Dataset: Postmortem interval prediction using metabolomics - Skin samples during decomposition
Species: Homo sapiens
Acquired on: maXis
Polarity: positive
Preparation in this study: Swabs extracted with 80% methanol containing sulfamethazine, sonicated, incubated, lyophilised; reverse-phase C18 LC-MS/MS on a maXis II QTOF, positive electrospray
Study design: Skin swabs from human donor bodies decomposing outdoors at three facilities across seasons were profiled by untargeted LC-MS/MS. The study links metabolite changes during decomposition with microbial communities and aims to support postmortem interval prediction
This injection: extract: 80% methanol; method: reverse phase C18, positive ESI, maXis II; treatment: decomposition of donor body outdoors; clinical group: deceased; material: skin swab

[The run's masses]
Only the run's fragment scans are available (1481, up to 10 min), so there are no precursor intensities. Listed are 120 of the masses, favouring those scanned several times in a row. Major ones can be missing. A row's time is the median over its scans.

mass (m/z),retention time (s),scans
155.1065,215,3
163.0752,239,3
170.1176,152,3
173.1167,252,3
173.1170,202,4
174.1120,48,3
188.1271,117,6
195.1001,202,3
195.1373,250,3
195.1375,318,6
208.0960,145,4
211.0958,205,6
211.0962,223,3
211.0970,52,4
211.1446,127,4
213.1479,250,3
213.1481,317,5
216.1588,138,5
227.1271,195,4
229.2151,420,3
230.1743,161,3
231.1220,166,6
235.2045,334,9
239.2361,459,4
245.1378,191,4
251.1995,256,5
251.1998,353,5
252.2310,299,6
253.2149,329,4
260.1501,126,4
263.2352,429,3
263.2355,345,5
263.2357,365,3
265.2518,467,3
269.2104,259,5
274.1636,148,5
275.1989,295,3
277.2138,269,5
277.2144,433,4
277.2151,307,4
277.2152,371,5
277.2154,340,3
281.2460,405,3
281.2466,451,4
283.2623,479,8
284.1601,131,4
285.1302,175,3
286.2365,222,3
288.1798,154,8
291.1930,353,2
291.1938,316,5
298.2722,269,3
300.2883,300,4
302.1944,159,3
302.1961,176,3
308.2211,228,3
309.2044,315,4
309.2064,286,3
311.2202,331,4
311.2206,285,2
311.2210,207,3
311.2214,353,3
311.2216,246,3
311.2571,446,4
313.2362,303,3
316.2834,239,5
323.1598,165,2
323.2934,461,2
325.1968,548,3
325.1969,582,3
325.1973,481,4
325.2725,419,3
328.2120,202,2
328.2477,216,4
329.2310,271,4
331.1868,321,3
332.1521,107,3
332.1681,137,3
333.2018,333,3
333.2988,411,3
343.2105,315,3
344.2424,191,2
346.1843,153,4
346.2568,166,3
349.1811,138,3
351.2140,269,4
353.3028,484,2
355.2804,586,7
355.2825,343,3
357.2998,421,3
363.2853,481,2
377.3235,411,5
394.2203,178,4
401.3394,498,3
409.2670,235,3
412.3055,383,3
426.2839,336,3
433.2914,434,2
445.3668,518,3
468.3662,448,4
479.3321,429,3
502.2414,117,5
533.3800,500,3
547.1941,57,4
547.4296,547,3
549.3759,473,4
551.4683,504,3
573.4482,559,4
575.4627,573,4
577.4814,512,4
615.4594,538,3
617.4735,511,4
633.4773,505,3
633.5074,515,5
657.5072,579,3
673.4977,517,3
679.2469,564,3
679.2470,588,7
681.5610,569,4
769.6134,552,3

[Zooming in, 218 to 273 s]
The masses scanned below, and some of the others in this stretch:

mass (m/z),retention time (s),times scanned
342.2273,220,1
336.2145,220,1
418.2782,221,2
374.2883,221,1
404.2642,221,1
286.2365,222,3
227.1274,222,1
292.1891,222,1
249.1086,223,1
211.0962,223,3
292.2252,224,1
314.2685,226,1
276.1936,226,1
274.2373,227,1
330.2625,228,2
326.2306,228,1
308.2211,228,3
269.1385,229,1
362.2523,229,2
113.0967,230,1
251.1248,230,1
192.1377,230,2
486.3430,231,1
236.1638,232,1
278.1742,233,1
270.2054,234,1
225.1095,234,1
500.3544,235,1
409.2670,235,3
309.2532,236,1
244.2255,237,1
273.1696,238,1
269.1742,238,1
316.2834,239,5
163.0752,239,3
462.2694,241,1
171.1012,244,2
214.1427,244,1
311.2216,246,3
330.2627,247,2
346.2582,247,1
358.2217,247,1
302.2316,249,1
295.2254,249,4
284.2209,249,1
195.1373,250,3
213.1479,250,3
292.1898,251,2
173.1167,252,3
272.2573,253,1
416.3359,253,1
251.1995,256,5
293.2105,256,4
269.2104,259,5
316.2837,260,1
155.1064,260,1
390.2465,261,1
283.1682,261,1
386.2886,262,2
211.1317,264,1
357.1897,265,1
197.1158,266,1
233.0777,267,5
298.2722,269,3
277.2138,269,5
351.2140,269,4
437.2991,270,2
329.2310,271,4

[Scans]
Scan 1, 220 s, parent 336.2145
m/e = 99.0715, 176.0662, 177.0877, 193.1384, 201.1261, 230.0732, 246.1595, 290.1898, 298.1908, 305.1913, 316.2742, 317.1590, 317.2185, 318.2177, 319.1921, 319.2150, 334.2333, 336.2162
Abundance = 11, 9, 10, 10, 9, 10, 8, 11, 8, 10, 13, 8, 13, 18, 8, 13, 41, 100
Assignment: No confident match or formula.

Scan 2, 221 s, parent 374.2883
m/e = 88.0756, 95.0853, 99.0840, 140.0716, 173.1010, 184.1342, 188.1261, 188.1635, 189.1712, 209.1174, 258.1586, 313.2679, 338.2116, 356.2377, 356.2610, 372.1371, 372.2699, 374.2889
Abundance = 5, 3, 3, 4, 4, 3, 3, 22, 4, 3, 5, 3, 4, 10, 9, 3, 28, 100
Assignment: By mass alone: 88.0756 C4H10NO+.

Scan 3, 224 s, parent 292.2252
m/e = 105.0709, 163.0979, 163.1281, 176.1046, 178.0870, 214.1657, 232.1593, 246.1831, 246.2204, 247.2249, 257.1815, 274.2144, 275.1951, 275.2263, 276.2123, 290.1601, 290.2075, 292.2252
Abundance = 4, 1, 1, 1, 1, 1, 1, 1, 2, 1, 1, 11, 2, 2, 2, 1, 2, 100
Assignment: Likely formula C18H29NO2 ([M+H]+, ion C18H30NO2+). Estimated probability 0.81.
Peak assignments:
105.0709 = C8H9+
178.0870 = C10H12NO2+
246.1831 = C16H24NO+ loss of C2H6O
246.2204 = C17H28N+ loss of CH2O2
274.2144 = C18H28NO+ loss of H2O
292.2252 = C18H30NO2+ precursor

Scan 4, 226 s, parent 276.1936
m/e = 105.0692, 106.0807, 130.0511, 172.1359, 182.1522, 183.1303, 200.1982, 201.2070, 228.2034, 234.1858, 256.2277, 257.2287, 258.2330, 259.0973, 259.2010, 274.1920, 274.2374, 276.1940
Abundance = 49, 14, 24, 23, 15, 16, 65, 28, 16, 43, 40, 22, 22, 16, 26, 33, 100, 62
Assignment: Precursor loses C2H2O to 234.1858.

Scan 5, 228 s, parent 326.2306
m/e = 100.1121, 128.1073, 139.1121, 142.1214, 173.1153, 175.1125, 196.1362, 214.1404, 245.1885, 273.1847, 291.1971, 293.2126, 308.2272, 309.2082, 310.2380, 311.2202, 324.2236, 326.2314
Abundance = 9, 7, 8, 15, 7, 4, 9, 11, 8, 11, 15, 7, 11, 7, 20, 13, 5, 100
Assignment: Best ion formula, uncertain: C18H32NO4+.

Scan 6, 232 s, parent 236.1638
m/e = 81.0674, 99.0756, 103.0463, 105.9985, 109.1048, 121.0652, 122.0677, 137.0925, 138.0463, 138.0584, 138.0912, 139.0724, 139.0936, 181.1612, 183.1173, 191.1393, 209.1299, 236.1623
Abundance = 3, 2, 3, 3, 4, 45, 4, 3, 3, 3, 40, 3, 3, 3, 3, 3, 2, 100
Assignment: Formula candidates: C14H22NO2+ 0.10. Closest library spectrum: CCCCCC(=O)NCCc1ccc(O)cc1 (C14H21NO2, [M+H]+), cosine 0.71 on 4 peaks; too weak to name it.

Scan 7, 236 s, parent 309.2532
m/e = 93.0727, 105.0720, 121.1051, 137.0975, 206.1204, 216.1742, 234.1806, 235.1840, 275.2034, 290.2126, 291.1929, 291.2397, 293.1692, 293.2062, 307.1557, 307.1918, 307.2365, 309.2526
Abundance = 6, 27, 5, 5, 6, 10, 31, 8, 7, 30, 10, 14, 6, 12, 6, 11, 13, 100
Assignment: Best ion formula, uncertain: C18H33N2O2+. Another ion of the same compound would help confirm this.

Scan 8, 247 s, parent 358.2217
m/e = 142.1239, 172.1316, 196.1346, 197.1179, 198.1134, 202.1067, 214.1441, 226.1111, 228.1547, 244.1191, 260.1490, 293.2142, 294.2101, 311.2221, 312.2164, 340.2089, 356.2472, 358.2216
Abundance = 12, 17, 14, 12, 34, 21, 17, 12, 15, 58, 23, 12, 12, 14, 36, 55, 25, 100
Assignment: Best ion formula, uncertain: C18H32NO6+. Estimated probability 0.81.
Peak assignments:
142.1239 = C8H16NO+
172.1316 = C9H18NO2+
196.1346 = C11H18NO2+
197.1179 = C11H17O3+
198.1134 = C10H16NO3+
202.1067 = C9H16NO4+
214.1441 = C11H20NO3+
244.1191 = C11H18NO5+
260.1490 = C12H22NO5+ loss of C6H10O
312.2164 = C17H30NO4+ loss of CH2O2
340.2089 = C18H30NO5+ loss of H2O
358.2216 = C18H32NO6+ precursor

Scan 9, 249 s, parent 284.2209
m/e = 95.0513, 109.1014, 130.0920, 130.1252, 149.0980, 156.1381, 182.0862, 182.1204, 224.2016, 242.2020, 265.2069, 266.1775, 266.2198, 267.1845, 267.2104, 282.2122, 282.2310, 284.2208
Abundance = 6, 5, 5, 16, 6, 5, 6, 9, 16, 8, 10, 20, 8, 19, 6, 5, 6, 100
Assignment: Precursor loses C2H4O2 to 224.2016.

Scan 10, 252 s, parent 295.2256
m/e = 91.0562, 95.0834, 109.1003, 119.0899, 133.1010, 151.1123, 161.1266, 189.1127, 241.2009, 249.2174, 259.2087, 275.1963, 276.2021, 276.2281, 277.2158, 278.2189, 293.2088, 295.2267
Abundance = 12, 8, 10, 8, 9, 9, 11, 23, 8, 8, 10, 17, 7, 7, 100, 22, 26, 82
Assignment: Likely formula C18H30O3 ([M+H]+, ion C18H31O3+).

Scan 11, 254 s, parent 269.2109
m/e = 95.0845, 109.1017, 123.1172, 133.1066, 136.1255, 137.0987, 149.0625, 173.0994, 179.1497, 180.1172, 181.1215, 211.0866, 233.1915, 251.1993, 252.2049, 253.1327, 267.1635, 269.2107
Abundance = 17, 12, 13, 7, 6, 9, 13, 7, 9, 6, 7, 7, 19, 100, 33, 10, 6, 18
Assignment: Likely formula C16H28O3 ([M+H]+, ion C16H29O3+). Estimated probability 0.76.
Peak assignments:
95.0845 = C7H11+
109.1017 = C8H13+
123.1172 = C9H15+
181.1215 = C11H17O2+ loss of C5H12O
233.1915 = C16H25O+ loss of 2 H2O
251.1993 = C16H27O2+ loss of H2O
269.2107 = C16H29O3+ precursor
Ranked candidates for C16H28O3 [M+H]+:
20% NP45, CC1(C)CCCC2(C)C1CCC(C)(O)C2CC(=O)O
80% not listed

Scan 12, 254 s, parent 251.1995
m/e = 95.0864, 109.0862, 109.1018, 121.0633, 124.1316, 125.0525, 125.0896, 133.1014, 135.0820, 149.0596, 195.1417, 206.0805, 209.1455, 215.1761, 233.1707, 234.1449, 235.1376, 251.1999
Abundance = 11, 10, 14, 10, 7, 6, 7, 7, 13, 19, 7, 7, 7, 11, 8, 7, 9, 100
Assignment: Best ion formula, uncertain: C16H27O2+.

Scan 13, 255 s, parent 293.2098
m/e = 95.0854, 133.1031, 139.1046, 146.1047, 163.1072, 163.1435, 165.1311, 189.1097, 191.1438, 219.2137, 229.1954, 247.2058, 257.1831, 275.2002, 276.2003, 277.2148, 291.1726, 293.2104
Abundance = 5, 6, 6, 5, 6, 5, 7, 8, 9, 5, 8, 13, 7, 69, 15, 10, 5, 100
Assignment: Composition C18H29O3+; not identified further. Estimated probability 0.99.
Peak assignments:
95.0854 = C7H11+
191.1438 = C13H19O+
229.1954 = C17H25+ loss of CH2O2 + H2O
247.2058 = C17H27O+ loss of CH2O2
275.2002 = C18H27O2+ loss of H2O
293.2104 = C18H29O3+ precursor

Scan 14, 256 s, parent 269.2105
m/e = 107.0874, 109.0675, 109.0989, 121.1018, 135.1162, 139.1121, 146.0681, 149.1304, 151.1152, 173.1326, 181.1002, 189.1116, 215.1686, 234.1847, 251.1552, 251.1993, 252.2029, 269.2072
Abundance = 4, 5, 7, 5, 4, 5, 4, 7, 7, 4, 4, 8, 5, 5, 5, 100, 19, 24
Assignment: Best ion formula, uncertain: C16H29O3+. Estimated probability 0.81.
Peak assignments:
121.1018 = C9H13+
135.1162 = C10H15+
139.1121 = C9H15O+
173.1326 = C13H17+
251.1993 = C16H27O2+ loss of H2O
Ranked candidates for C16H28O3 [M+H]+:
15% NP45, CC1(C)CCCC2(C)C1CCC(C)(O)C2CC(=O)O
85% not listed

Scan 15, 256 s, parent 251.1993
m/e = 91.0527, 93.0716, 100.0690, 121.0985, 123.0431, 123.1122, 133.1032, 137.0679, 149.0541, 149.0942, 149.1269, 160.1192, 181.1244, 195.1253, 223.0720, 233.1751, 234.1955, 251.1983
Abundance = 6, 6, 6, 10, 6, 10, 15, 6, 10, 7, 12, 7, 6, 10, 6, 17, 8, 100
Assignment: Best ion formula, uncertain: C16H27O2+. A better scan would help confirm this.

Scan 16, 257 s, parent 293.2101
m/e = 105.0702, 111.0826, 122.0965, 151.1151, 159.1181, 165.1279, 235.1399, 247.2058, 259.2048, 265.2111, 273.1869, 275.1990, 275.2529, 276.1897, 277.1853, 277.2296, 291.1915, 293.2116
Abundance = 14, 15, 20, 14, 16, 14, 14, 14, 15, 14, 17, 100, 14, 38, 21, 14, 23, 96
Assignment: Best ion formula, uncertain: C18H29O3+.

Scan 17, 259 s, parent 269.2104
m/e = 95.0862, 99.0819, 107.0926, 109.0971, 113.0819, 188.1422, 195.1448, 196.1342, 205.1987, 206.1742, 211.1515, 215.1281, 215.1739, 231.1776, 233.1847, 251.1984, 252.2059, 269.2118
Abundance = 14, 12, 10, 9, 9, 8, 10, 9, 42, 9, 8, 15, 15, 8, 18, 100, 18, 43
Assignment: Best ion formula, uncertain: C16H29O3+. Estimated probability 0.57.
Peak assignments:
95.0862 = C7H11+
99.0819 = C6H11O+
251.1984 = C16H27O2+ loss of H2O
269.2118 = C16H29O3+ precursor

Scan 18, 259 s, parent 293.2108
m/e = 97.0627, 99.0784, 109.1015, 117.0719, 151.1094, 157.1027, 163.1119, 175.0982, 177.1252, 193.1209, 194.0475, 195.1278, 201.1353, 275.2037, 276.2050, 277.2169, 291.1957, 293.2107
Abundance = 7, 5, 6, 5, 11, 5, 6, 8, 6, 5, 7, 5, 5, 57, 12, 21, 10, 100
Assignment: Composition C18H29O3+; not identified further.

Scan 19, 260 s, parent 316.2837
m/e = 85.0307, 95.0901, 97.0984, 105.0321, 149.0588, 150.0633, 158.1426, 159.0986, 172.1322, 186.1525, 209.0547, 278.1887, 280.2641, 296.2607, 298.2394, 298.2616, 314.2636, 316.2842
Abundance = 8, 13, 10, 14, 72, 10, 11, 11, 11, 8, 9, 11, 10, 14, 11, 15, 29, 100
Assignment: Best ion formula, uncertain: C18H38NO3+.

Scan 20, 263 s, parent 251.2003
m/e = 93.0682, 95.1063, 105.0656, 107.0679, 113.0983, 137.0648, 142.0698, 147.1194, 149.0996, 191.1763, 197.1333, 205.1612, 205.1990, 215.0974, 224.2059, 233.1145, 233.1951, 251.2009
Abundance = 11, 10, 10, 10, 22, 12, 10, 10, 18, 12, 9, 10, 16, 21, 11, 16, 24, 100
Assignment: Best ion formula, uncertain: C16H27O2+.

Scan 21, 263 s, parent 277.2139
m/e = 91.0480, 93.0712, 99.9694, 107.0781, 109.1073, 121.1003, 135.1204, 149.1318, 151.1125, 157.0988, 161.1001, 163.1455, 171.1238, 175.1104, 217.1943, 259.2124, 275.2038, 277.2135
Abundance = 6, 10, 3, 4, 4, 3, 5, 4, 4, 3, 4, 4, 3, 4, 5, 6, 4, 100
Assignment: Best ion formula, uncertain: C18H29O2+. A better scan would help confirm this.

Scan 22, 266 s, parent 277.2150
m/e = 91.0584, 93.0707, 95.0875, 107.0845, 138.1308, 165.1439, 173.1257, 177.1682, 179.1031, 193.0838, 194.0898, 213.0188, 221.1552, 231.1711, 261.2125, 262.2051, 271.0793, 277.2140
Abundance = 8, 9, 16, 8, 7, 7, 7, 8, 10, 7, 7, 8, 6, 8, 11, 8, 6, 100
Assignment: Best ion formula, uncertain: C18H29O2+. A better scan would help confirm this.

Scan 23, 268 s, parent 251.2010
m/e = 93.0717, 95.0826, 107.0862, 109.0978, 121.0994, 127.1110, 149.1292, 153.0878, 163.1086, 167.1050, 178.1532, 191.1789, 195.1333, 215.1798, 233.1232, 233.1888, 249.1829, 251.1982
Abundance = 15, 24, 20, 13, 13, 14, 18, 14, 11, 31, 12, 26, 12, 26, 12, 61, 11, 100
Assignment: Composition C16H27O2+; not identified further.

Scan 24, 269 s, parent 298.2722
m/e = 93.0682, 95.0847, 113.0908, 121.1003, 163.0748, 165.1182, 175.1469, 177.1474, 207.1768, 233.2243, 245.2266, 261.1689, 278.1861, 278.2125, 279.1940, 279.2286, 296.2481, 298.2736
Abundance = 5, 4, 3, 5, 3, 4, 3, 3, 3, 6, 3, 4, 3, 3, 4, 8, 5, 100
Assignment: Best ion formula, uncertain: C18H36NO2+.

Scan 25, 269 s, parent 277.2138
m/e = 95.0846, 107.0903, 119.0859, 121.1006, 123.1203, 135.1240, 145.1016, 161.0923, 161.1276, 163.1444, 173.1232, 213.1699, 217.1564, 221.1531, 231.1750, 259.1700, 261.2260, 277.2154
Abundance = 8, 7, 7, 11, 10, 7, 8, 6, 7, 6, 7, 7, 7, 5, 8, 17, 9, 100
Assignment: Best ion formula, uncertain: C18H29O2+. A better scan would help confirm this.

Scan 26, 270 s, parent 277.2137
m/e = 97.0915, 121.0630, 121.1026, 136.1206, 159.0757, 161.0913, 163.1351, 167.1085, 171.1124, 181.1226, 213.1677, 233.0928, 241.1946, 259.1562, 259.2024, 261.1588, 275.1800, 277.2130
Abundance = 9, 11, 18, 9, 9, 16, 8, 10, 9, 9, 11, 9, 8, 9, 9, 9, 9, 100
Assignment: Best ion formula, uncertain: C18H29O2+. A better scan would help confirm this.

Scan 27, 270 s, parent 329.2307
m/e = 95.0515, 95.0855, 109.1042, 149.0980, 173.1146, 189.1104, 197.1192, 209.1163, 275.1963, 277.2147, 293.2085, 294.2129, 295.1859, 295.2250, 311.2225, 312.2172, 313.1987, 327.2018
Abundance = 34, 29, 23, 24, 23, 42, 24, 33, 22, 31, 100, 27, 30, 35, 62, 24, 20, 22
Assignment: Best ion formula, uncertain: C18H33O5+.

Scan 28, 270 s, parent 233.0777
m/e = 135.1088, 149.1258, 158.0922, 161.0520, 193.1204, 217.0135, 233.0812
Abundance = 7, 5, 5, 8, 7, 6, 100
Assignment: Best ion formula, uncertain: C11H14NaO4+. Another ion of the same compound would help confirm this.

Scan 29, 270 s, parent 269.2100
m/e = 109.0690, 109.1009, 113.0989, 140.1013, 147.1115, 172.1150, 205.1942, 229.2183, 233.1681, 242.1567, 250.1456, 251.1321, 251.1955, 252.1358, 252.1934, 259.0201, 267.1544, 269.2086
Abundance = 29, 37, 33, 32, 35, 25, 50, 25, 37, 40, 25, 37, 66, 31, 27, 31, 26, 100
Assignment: Precursor loses CH2O2 + H2O to 205.1942.

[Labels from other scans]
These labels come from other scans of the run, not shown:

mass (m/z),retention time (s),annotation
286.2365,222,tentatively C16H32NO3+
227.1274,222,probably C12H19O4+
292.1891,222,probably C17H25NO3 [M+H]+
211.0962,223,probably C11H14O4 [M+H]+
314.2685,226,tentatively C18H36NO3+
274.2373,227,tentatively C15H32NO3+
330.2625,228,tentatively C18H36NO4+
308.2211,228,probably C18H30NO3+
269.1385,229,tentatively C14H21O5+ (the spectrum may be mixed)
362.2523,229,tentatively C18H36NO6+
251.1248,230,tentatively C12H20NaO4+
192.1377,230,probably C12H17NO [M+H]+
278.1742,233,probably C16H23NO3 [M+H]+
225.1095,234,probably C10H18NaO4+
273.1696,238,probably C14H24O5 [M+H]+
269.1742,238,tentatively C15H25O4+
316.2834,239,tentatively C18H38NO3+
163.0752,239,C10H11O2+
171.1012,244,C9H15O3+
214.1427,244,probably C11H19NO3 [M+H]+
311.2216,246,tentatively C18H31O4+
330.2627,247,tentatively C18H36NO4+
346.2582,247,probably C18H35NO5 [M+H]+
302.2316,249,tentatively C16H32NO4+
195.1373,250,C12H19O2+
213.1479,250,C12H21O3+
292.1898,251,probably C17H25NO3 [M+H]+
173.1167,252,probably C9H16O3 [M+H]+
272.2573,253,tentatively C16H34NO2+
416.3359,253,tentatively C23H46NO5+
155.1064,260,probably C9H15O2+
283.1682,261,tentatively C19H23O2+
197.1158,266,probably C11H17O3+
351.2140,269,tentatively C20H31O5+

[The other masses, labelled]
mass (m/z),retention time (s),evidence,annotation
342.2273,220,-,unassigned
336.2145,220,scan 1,unassigned
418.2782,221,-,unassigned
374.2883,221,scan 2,unassigned
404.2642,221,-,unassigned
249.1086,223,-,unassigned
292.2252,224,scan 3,probably C18H29NO2 [M+H]+
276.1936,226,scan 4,unassigned
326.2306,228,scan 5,tentatively C18H32NO4+
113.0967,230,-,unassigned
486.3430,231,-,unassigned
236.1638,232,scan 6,unassigned
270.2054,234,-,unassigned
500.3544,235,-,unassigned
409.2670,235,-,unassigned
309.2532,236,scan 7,tentatively C18H33N2O2+
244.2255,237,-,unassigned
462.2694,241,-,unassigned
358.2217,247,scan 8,tentatively C18H32NO6+
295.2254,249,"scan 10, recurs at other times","probably C18H30O3 [M+H]+ (perhaps background, or a peak's tail)"
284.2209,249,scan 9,unassigned
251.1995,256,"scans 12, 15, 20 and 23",tentatively C16H27O2+
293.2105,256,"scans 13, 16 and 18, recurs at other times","C18H29O3+ (perhaps background, or a peak's tail)"
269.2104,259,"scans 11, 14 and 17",probably C16H28O3 [M+H]+
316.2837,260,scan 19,tentatively C18H38NO3+
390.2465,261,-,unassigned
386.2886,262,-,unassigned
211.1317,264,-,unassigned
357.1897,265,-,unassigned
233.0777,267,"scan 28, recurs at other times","tentatively C11H14NaO4+ (perhaps background, or a peak's tail)"
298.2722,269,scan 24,tentatively C18H36NO2+
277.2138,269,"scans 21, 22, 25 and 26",tentatively C18H29O2+
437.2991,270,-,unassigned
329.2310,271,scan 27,tentatively C18H33O5+